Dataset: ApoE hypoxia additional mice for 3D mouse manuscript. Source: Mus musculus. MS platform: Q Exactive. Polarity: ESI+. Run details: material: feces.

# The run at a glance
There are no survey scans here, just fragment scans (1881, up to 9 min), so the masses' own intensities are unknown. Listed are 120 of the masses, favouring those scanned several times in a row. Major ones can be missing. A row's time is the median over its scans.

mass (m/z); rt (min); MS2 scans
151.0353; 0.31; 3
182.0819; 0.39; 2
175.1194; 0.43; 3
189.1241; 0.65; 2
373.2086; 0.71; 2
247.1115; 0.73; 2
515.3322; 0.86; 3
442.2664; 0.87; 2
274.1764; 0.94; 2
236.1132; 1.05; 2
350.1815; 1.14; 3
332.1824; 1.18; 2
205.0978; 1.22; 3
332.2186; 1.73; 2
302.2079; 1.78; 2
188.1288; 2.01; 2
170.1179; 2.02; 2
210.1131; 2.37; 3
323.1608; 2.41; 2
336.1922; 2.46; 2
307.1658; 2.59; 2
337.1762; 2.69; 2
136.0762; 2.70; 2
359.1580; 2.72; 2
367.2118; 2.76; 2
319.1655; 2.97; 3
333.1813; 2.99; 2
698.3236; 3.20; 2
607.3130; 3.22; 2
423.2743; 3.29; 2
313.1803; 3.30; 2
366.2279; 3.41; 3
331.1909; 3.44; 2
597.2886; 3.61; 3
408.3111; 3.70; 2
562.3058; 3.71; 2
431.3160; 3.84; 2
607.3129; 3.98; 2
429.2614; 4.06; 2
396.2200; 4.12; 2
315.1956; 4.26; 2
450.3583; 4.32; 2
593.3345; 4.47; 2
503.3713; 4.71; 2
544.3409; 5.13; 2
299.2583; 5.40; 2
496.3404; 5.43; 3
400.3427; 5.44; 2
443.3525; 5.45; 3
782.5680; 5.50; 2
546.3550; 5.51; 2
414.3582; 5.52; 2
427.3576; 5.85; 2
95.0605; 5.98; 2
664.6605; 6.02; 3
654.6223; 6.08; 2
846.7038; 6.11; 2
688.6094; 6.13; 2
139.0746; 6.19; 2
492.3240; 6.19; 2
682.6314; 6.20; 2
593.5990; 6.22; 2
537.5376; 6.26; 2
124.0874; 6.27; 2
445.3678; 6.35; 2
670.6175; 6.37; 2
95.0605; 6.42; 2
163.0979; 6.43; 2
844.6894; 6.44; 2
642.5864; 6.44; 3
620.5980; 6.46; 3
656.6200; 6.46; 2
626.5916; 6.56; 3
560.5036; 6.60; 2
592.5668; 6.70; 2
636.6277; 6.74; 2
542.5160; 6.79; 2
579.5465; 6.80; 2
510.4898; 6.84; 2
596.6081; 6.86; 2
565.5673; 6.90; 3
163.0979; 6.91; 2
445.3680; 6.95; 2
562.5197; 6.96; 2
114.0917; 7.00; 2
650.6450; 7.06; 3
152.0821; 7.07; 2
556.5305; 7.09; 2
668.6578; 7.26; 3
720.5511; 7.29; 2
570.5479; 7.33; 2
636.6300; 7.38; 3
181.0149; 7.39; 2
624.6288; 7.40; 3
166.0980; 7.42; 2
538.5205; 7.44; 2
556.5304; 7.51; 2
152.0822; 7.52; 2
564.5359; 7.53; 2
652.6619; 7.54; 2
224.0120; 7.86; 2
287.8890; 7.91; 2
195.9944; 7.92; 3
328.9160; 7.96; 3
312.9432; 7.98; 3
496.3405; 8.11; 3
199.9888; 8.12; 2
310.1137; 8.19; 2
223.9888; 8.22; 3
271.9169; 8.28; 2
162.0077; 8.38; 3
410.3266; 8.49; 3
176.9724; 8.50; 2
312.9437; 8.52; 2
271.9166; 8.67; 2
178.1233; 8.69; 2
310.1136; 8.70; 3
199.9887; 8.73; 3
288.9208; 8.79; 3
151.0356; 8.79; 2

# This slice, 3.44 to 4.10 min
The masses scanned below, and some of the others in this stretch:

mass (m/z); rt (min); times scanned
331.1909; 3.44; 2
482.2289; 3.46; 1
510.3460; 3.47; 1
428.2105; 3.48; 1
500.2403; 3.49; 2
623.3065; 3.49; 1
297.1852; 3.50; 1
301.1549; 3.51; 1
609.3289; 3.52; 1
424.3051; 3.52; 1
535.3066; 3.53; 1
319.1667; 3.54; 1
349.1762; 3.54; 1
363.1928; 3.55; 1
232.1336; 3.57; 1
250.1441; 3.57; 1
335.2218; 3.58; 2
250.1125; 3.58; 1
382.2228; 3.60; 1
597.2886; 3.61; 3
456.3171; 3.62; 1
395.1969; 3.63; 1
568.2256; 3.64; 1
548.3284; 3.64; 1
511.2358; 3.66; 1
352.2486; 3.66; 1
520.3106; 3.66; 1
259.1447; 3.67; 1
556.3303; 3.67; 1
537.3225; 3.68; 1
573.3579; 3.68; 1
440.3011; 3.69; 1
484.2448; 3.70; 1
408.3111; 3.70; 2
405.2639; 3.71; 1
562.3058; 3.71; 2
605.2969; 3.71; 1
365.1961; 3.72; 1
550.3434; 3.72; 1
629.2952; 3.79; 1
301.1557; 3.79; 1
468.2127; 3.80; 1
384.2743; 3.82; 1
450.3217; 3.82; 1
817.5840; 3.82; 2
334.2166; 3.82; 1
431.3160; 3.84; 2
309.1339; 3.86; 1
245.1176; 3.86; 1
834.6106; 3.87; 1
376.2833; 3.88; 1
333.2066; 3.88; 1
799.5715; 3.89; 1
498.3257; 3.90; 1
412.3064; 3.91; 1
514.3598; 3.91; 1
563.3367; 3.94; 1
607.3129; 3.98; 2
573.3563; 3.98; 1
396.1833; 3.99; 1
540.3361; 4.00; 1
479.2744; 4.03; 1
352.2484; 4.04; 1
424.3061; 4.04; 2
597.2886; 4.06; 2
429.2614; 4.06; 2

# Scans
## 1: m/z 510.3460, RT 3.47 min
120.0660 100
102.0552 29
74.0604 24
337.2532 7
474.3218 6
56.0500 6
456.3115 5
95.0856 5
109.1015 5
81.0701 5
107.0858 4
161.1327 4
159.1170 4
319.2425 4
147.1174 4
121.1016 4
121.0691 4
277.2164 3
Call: Likely formula C28H47NO7 ([M+H]+, ion C28H48NO7+). (p = 0.86).
Assigned peaks: 56.0500 C3H6N+ | 74.0604 C3H8NO+ | 81.0701 C6H9+ | 95.0856 C7H11+ | 102.0552 C4H8NO2+ | 107.0858 C8H11+ | 109.1015 C8H13+ | 120.0660 C4H10NO3+ | 147.1174 C11H15+ | 159.1170 C12H15+ | 161.1327 C12H17+ | 456.3115 C28H42NO4+ (3 H2O lost) | 474.3218 C28H44NO5+ (2 H2O lost)
Chance of each structure for C28H47NO7 [M+H]+: Thr-bMCA, CC(O)C(NC(=O)CCC(C)C1CCC2C3C(O)C(O)C4CC(O)CCC4(C)C3CCC12C)C(=O)O (in silico), p=8% | Thr-CA, CC(O)C(NC(=O)CCC(C)C1CCC2C3C(O)CC4CC(O)CCC4(C)C3CC(O)C12C)C(=O)O, p=5% | other, p=87%

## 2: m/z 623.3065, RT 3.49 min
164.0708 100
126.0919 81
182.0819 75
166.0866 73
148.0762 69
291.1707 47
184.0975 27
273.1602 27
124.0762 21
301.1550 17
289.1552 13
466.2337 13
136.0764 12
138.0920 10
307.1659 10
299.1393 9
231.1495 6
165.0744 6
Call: Ion formula probably C33H43N4O8+. This scan alone may not settle the call. (p = 0.74).
Assigned peaks: 124.0762 C7H10NO+ | 126.0919 C7H12NO+ | 136.0764 C8H10NO+ | 138.0920 C8H12NO+ | 148.0762 C9H10NO+ | 164.0708 C9H10NO2+ | 166.0866 C9H12NO2+ | 182.0819 C9H12NO3+ | 184.0975 C9H14NO3+ | 231.1495 C14H19N2O+ | 273.1602 C16H21N2O2+ | 289.1552 C16H21N2O3+ | 291.1707 C16H23N2O3+ | 299.1393 C17H19N2O3+ | 301.1550 C17H21N2O3+ | 307.1659 C16H23N2O4+ | 466.2337 C26H32N3O5+

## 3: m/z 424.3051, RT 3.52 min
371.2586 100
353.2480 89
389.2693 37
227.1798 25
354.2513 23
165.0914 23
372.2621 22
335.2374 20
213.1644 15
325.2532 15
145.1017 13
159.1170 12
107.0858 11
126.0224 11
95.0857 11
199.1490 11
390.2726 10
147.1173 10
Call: Likely 3-alpha-7-beta-12-keto, CC(CCC(=O)O)C1CCC2C3C(O)CC4CC(O)CCC4(C)C3CC(=O)C12C or a close isomer (C24H38O5, [M+NH4]+). (p = 0.86).
Assigned peaks: 95.0857 C7H11+ | 107.0858 C8H11+ | 145.1017 C11H13+ | 147.1173 C11H15+ | 159.1170 C12H15+ | 165.0914 C10H13O2+ | 199.1490 C15H19+ | 213.1644 C16H21+ | 227.1798 C17H23+ | 325.2532 C23H33O+ | 335.2374 C24H31O+ | 353.2480 C24H33O2+ | 371.2586 C24H35O3+ (2 H2O + NH3 lost) | 389.2693 C24H37O4+ (H2O + NH3 lost)
Chance of each structure for C24H38O5 [M+NH4]+: 3-alpha-7-beta-12-keto, CC(CCC(=O)O)C1CCC2C3C(O)CC4CC(O)CCC4(C)C3CC(=O)C12C, p=42% | CC(CCC(=O)O)C1CCC2C3CCC4CC(O)CCC4(C)C3C(O)C(=O)C12C, p=11% | CC(CCC(=O)O)C1CC(=O)C2C3CCC4CC(O)CCC4(C)C3CC(O)C12C, p=7% | other, p=40%

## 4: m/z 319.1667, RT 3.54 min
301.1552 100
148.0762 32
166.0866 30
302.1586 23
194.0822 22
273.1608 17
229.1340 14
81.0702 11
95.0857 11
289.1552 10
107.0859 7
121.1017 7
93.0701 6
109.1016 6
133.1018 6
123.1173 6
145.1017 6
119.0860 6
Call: Ion formula probably C17H23N2O4+. Another ion of the same compound would help confirm this. (p = 0.77).
Assigned peaks: 81.0702 C6H9+ | 93.0701 C7H9+ | 95.0857 C7H11+ | 107.0859 C8H11+ | 109.1016 C8H13+ | 119.0860 C9H11+ | 121.1017 C9H13+ | 123.1173 C9H15+ | 133.1018 C10H13+ | 145.1017 C11H13+ | 148.0762 C9H10NO+ | 166.0866 C9H12NO2+ | 194.0822 C10H12NO3+ | 229.1340 C14H17N2O+ (C3H6O3 lost) | 273.1608 C16H21N2O2+ (CH2O2 lost) | 289.1552 C16H21N2O3+ (CH2O lost) | 301.1552 C17H21N2O3+ (H2O lost)

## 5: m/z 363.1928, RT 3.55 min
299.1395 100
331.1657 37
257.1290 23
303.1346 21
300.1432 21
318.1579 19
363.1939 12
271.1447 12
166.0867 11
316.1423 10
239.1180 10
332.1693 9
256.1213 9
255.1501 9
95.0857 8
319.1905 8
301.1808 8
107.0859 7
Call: Ion formula probably C19H27N2O5+. (p = 0.65).
Assigned peaks: 95.0857 C7H11+ | 107.0859 C8H11+ | 166.0867 C9H12NO2+ | 255.1501 C16H19N2O+ | 257.1290 C15H17N2O2+ | 271.1447 C16H19N2O2+ (C3H8O3 lost) | 299.1395 C17H19N2O3+ | 303.1346 C16H19N2O4+ (C3H8O lost) | 316.1423 C17H20N2O4+• | 318.1579 C17H22N2O4+• | 331.1657 C18H23N2O4+ (CH4O lost) | 363.1939 C19H27N2O5+ precursor

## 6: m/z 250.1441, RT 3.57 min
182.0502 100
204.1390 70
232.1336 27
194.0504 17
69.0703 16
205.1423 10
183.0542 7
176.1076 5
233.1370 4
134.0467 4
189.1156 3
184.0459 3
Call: Ion formula C14H20NO3+; adduct and structure open.

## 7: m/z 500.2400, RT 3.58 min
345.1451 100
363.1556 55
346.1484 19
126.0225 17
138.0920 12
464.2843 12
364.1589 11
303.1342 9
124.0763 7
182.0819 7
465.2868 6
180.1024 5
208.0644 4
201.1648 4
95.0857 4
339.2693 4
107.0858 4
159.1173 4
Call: By mass alone: 138.0920 C8H12NO+, 124.0763 C7H10NO+.

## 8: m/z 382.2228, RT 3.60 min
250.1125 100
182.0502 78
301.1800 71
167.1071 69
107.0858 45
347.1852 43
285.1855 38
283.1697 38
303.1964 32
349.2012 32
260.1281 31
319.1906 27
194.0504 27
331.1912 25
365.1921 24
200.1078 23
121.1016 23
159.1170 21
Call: Ion formula C20H32NO6+; adduct and structure open. (p = 1.00).
Assigned peaks: 107.0858 C8H11+ | 121.1016 C9H13+ | 159.1170 C12H15+ | 167.1071 C10H15O2+ | 200.1078 C13H14NO+ | 283.1697 C19H23O2+ | 285.1855 C19H25O2+ | 301.1800 C19H25O3+ | 303.1964 C19H27O3+ (CH5NO3 lost) | 319.1906 C19H27O4+ (CH5NO2 lost) | 347.1852 C20H27O5+ (H2O + NH3 lost)

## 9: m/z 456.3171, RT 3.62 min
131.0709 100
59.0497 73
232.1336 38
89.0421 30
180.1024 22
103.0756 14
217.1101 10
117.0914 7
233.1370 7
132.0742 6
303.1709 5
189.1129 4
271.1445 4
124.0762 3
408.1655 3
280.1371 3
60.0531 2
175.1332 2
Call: Ion formula probably C21H46NO9+. (p = 0.88).
Assigned peaks: 59.0497 C3H7O+ | 103.0756 C5H11O2+ | 117.0914 C6H13O2+ | 131.0709 C6H11O3+ | 180.1024 C10H14NO2+ | 217.1101 C13H15NO2+• | 232.1336 C14H18NO2+

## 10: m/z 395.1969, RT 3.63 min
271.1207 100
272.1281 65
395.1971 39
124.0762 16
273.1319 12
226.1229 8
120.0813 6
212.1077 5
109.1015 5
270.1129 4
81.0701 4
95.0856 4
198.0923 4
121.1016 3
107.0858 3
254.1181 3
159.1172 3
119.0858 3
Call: Ion formula probably C23H27N2O4+. (p = 0.81).
Assigned peaks: 109.1015 C8H13+ | 120.0813 C8H10N+ | 124.0762 C7H10NO+ | 212.1077 C14H14NO+ | 226.1229 C15H16NO+ | 270.1129 C16H16NO3+ | 271.1207 C16H17NO3+• | 272.1281 C16H18NO3+ | 395.1971 C23H27N2O4+ precursor

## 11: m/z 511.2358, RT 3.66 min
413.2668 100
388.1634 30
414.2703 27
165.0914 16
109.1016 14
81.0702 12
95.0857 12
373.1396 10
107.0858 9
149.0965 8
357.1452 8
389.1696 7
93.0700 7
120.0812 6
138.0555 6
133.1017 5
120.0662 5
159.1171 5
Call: Likely formula C24H40O8S ([M+Na]+, ion C24H40NaO8S+). This scan alone may not settle the call. (p = 0.78).
Assigned peaks: 81.0702 C6H9+ | 93.0700 C7H9+ | 95.0857 C7H11+ | 107.0858 C8H11+ | 109.1016 C8H13+ | 133.1017 C10H13+ | 149.0965 C10H13O+ | 159.1171 C12H15+ | 165.0914 C10H13O2+ | 413.2668 C24H38NaO4+ (H2O4S lost)

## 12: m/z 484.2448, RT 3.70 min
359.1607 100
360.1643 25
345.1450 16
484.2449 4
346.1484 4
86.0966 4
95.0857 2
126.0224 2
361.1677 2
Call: Ion formula probably C26H34N3O6+. This scan alone may not settle the call. (p = 0.72).
Assigned peaks: 345.1450 C18H21N2O5+ | 359.1607 C19H23N2O5+ | 484.2449 C26H34N3O6+ precursor

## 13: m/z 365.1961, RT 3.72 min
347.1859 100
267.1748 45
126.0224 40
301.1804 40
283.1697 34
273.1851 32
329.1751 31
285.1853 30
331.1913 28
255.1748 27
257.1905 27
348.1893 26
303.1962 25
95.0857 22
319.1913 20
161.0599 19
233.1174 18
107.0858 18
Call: Likely formula C20H28O6 ([M+H]+, ion C20H29O6+). (p = 0.89).
Assigned peaks: 95.0857 C7H11+ | 107.0858 C8H11+ | 161.0599 C10H9O2+ | 233.1174 C14H17O3+ | 255.1748 C18H23O+ | 257.1905 C18H25O+ | 267.1748 C19H23O+ | 273.1851 C18H25O2+ (C2H4O4 lost) | 283.1697 C19H23O2+ | 285.1853 C19H25O2+ (CH4O4 lost) | 301.1804 C19H25O3+ (CH2O2 + H2O lost) | 303.1962 C19H27O3+ (CH2O3 lost) | 319.1913 C19H27O4+ (CH2O2 lost) | 329.1751 C20H25O4+ (2 H2O lost) | 347.1859 C20H27O5+ (H2O lost)

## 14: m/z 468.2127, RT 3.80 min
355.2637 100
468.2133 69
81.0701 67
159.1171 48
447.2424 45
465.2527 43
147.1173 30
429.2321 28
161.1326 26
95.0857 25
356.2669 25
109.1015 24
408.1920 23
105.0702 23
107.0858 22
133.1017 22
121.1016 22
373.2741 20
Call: Precursor loses C2H4O2 to 408.1920. By mass alone: 161.1326 C12H17+, 159.1171 C12H15+, 147.1173 C11H15+, 133.1017 C10H13+, 121.1016 C9H13+, 109.1015 C8H13+, 107.0858 C8H11+, 105.0702 C8H9+, 95.0857 C7H11+, 81.0701 C6H9+.

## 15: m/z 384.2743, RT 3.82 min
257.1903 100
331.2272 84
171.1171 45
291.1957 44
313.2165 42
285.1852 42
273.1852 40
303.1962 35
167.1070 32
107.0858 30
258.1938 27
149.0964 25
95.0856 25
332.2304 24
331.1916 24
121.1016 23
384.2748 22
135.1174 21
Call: Likely formula C21H34O5 ([M+NH4]+, ion C21H38NO5+). (p = 0.83).
Assigned peaks: 95.0856 C7H11+ | 107.0858 C8H11+ | 121.1016 C9H13+ | 135.1174 C10H15+ | 149.0964 C10H13O+ | 167.1070 C10H15O2+ | 171.1171 C13H15+ | 257.1903 C18H25O+ | 273.1852 C18H25O2+ | 285.1852 C19H25O2+ | 291.1957 C18H27O3+ | 303.1962 C19H27O3+ | 313.2165 C21H29O2+ | 331.2272 C21H31O3+ (2 H2O + NH3 lost) | 384.2748 C21H38NO5+ precursor
Chance of each structure for C21H34O5 [M+NH4]+: CC12CCC(O)CC1CCC1C2C(O)CC2(C)C1CCC2(O)C(=O)CO, p=12% | other, p=88%

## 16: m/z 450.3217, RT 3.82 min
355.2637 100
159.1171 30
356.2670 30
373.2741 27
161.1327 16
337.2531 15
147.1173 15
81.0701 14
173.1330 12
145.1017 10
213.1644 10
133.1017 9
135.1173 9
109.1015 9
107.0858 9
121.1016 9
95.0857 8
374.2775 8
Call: Likely formula C26H40O5 ([M+NH4]+, ion C26H44NO5+). (p = 0.84). Likely class: Steroids and steroid derivatives.
Assigned peaks: 81.0701 C6H9+ | 95.0857 C7H11+ | 107.0858 C8H11+ | 109.1015 C8H13+ | 121.1016 C9H13+ | 133.1017 C10H13+ | 135.1173 C10H15+ | 145.1017 C11H13+ | 147.1173 C11H15+ | 159.1171 C12H15+ | 161.1327 C12H17+ | 173.1330 C13H17+ | 213.1644 C16H21+ | 337.2531 C24H33O+ | 355.2637 C24H35O2+ | 373.2741 C24H37O3+ (C2H7NO2 lost)
Chance of each structure for C26H40O5 [M+NH4]+: CC(=O)OC1CCC2(C)C(CC(=O)C3C2CCC2(C)C(C(C)CCC(=O)O)CCC32)C1, p=10% | CC(=O)OC1CCC2(C)C(C1)C(=O)CC1C2CCC2(C)C(C(C)CCC(=O)O)CCC12 (in silico), p=4% | other, p=86%

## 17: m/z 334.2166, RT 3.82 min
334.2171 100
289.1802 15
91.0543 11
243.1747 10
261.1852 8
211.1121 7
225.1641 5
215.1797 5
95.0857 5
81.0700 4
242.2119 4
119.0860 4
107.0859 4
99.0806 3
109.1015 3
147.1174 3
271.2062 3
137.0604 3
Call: By mass alone: 147.1174 C11H15+, 119.0860 C9H11+, 109.1015 C8H13+, 107.0859 C8H11+, 99.0806 C6H11O+, 95.0857 C7H11+, 91.0543 C7H7+, 81.0700 C6H9+. Often a marker: 91.0543 (benzyl or tropylium); isomers are possible.

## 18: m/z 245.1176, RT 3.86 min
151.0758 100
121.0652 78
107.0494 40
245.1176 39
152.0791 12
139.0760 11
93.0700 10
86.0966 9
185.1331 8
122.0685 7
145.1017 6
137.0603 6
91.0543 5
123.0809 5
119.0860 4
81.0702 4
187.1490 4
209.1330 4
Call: Likely Batatasin IV, COc1cc(O)cc(CCc2ccccc2O)c1 or a close isomer (C15H16O3, [M+H]+). (p = 0.83).
Assigned peaks: 81.0702 C6H9+ | 91.0543 C7H7+ | 93.0700 C7H9+ | 107.0494 C7H7O+ | 119.0860 C9H11+ | 121.0652 C8H9O+ | 123.0809 C8H11O+ | 137.0603 C8H9O2+ | 139.0760 C8H11O2+ | 145.1017 C11H13+ | 151.0758 C9H11O2+ (C6H6O lost) | 245.1176 C15H17O3+ precursor
Chance of each structure for C15H16O3 [M+H]+: Batatasin IV, COc1cc(O)cc(CCc2ccccc2O)c1, p=41% | COc1cc(O)cc(CCc2ccc(O)cc2)c1, p=23% | batatasin III, COc1cc(O)cc(CCc2cccc(O)c2)c1, p=9% | other, p=27%

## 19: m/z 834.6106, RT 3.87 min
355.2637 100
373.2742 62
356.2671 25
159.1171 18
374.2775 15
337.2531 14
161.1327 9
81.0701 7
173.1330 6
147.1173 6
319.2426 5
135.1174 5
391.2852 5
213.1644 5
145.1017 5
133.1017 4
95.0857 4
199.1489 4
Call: Ion formula probably C48H84NO10+. (p = 0.62).
Assigned peaks: 81.0701 C6H9+ | 133.1017 C10H13+ | 135.1174 C10H15+ | 145.1017 C11H13+ | 147.1173 C11H15+ | 159.1171 C12H15+ | 161.1327 C12H17+ | 173.1330 C13H17+ | 213.1644 C16H21+ | 319.2426 C24H31+ | 337.2531 C24H33O+ | 355.2637 C24H35O2+ | 373.2742 C24H37O3+ | 391.2852 C24H39O4+

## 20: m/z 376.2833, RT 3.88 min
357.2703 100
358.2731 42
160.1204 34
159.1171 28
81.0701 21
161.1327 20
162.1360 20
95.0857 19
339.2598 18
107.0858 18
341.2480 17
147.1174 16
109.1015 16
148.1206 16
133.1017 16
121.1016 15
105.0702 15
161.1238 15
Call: Ion formula probably C23H38NO3+.

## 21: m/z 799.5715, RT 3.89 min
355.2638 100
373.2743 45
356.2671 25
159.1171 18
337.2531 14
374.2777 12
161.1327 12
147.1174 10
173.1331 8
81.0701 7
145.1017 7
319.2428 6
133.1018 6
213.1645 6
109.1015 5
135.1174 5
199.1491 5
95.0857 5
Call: Ion formula probably C48H79O9+. Another ion of the same compound would help confirm this. (p = 0.73).
Assigned peaks: 81.0701 C6H9+ | 95.0857 C7H11+ | 109.1015 C8H13+ | 133.1018 C10H13+ | 135.1174 C10H15+ | 145.1017 C11H13+ | 147.1174 C11H15+ | 159.1171 C12H15+ | 161.1327 C12H17+ | 173.1331 C13H17+ | 199.1491 C15H19+ | 213.1645 C16H21+ | 319.2428 C24H31+ | 337.2531 C24H33O+ | 355.2638 C24H35O2+ | 373.2743 C24H37O3+

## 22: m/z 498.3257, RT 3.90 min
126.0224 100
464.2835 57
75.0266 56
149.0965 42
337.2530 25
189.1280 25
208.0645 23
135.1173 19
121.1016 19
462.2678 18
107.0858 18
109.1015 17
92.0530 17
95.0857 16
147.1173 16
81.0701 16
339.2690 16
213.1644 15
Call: Ion formula probably C27H48NO5S+. (p = 0.75).
Assigned peaks: 75.0266 C3H7S+ | 81.0701 C6H9+ | 92.0530 C3H10NS+ | 95.0857 C7H11+ | 107.0858 C8H11+ | 109.1015 C8H13+ | 121.1016 C9H13+ | 126.0224 C2H8NO3S+ | 135.1173 C10H15+ | 147.1173 C11H15+ | 149.0965 C10H13O+ | 189.1280 C13H17O+ | 208.0645 C7H14NO4S+ | 213.1644 C16H21+ | 337.2530 C24H33O+ | 339.2690 C24H35O+ | 464.2835 C26H42NO4S+
Chance of each structure for C27H47NO5S [M+H]+: CC(CCC(=O)NCCS(C)(=O)=O)C1CCC2C3C(O)CC4CC(O)CCC4(C)C3CCC12C, p=5% | CCC1C(O)C2C3CCC(C(C)CCC(=O)NS(C)(=O)=O)C3(C)CCC2C2(C)CCC(O)CC12, p=3% | CC(CCC(=O)NCCS(=O)(=O)O)C1CCC2C1(C)CCC1C3(C)CCCCC3CC(O)C12C, p=3% | other, p=89%

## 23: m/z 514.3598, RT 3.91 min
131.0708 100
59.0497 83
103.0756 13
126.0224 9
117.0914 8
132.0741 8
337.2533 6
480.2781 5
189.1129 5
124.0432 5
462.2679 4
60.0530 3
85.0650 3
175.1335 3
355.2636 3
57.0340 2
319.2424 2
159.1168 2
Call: Ion formula probably C24H52NO10+. (p = 0.59).
Assigned peaks: 59.0497 C3H7O+ | 103.0756 C5H11O2+ | 117.0914 C6H13O2+ | 131.0708 C6H11O3+ | 189.1129 C9H17O4+

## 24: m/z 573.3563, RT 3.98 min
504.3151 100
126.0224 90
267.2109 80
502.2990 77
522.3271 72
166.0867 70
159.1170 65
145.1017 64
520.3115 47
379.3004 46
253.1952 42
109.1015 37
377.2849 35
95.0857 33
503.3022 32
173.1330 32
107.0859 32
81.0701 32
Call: Likely formula C29H49NO7S ([M+NH4]+, ion C29H53N2O7S+). (p = 0.94). Likely class: Steroids and steroid derivatives.
Assigned peaks: 81.0701 C6H9+ | 95.0857 C7H11+ | 107.0859 C8H11+ | 109.1015 C8H13+ | 126.0224 C2H8NO3S+ | 145.1017 C11H13+ | 159.1170 C12H15+ | 166.0867 C9H12NO2+ | 173.1330 C13H17+ | 253.1952 C19H25+ | 267.2109 C20H27+ | 502.2990 C29H44NO4S+ | 520.3115 C29H46NO5S+ (2 H2O + NH3 lost)

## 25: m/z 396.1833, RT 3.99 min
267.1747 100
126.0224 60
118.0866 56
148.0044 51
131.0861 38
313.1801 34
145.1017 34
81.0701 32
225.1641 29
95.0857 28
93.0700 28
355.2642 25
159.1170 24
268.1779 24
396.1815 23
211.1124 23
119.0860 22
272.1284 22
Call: By mass alone: 159.1170 C12H15+, 145.1017 C11H13+, 131.0861 C10H11+, 119.0860 C9H11+, 118.0866 C5H12NO2+, 95.0857 C7H11+, 93.0700 C7H9+, 81.0701 C6H9+. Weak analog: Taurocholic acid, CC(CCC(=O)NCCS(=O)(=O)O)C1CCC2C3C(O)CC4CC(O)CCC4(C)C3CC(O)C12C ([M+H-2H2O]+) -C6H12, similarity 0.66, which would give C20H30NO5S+.

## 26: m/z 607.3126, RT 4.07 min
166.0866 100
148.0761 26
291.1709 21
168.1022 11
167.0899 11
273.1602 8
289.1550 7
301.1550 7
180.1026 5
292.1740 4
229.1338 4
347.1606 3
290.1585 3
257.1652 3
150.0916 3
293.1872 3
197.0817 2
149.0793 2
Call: Likely formula C33H42N4O7 ([M+H]+, ion C33H43N4O7+). (p = 0.70). Likely class: Tetrapyrroles and derivatives.
Assigned peaks: 148.0761 C9H10NO+ | 166.0866 C9H12NO2+ | 168.1022 C9H14NO2+ | 180.1026 C10H14NO2+ | 273.1602 C16H21N2O2+ | 289.1550 C16H21N2O3+ | 291.1709 C16H23N2O3+ | 301.1550 C17H21N2O3+

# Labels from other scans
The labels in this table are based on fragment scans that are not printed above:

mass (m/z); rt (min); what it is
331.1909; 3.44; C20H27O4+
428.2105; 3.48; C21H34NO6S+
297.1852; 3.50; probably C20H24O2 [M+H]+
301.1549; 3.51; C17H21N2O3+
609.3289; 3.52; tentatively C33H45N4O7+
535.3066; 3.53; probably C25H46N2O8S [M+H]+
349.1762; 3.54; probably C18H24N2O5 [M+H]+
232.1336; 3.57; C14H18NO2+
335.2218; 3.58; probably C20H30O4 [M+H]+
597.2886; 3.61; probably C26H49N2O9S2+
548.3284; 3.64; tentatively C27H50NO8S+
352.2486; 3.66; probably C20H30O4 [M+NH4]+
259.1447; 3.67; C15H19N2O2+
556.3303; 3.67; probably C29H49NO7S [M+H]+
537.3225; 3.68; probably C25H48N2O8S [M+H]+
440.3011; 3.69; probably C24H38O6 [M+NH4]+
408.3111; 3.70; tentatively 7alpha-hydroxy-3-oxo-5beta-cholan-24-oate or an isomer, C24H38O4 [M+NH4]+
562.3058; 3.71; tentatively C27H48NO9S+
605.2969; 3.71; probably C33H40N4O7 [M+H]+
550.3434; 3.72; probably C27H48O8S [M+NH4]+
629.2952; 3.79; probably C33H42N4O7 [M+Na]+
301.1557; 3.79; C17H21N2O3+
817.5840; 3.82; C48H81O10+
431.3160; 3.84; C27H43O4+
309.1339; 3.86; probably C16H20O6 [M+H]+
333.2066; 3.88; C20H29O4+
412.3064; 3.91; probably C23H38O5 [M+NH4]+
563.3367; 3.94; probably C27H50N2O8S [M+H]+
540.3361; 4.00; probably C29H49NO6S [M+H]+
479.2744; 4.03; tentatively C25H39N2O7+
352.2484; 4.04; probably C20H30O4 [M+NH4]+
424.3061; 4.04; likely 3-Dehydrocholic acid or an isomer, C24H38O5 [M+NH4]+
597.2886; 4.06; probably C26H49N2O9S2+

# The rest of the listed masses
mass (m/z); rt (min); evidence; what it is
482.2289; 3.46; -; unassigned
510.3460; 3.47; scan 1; probably C28H47NO7 [M+H]+
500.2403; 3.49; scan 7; unassigned
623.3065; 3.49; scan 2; tentatively C33H43N4O8+
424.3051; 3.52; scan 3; likely 3-alpha-7-beta-12-keto or an isomer, C24H38O5 [M+NH4]+
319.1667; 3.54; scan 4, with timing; tentatively C17H23N2O4+, though it may just be [M+Na]+ of the molecule that gives 297.1852 (C20H24O2)
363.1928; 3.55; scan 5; tentatively C19H27N2O5+
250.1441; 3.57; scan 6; probably C14H20NO3+
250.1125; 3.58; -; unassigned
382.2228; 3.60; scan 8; C20H32NO6+
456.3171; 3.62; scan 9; tentatively C21H46NO9+
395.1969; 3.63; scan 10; tentatively C23H27N2O4+
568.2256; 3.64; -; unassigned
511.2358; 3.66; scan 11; probably C24H40O8S [M+Na]+
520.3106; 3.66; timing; probably [M+H-2H2O]+ of the molecule that gives 556.3303 (C29H49NO7S)
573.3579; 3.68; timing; probably [M+NH4]+ of the molecule that gives 556.3303 (C29H49NO7S)
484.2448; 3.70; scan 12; tentatively C26H34N3O6+
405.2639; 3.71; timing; probably [M+H-H2O]+ of the molecule that gives 440.3011 (C24H38O6)
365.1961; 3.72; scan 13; probably C20H28O6 [M+H]+
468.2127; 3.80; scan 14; unassigned
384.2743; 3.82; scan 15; probably C21H34O5 [M+NH4]+
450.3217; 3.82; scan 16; probably C26H40O5 [M+NH4]+
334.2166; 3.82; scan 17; unassigned
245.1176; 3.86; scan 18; likely Batatasin IV or an isomer, C15H16O3 [M+H]+
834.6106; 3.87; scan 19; tentatively C48H84NO10+
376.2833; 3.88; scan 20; tentatively C23H38NO3+
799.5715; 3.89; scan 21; tentatively C48H79O9+
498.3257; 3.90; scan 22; tentatively C27H48NO5S+
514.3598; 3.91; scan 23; tentatively C24H52NO10+
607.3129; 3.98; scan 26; probably C33H42N4O7 [M+H]+
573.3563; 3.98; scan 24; probably C29H49NO7S [M+NH4]+
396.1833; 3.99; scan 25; unassigned
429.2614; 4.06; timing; probably [M+Na]+ of the molecule that gives 424.3061 (likely 3-Dehydrocholic acid or an isomer)

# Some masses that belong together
- At 3.67 min, 3 masses probably come from one molecule, C29H49NO7S: 556.3303 [M+H]+, 573.3579 [M+NH4]+ and 520.3106 [M+H-2H2O]+.
- At 3.69 min, 2 masses probably come from one molecule, C24H38O6: 440.3011 [M+NH4]+ and 405.2639 [M+H-H2O]+.
- At 4.04 min, 2 masses probably come from one molecule, likely 3-Dehydrocholic acid or an isomer (C24H38O5): 424.3061 [M+NH4]+ and 429.2614 [M+Na]+.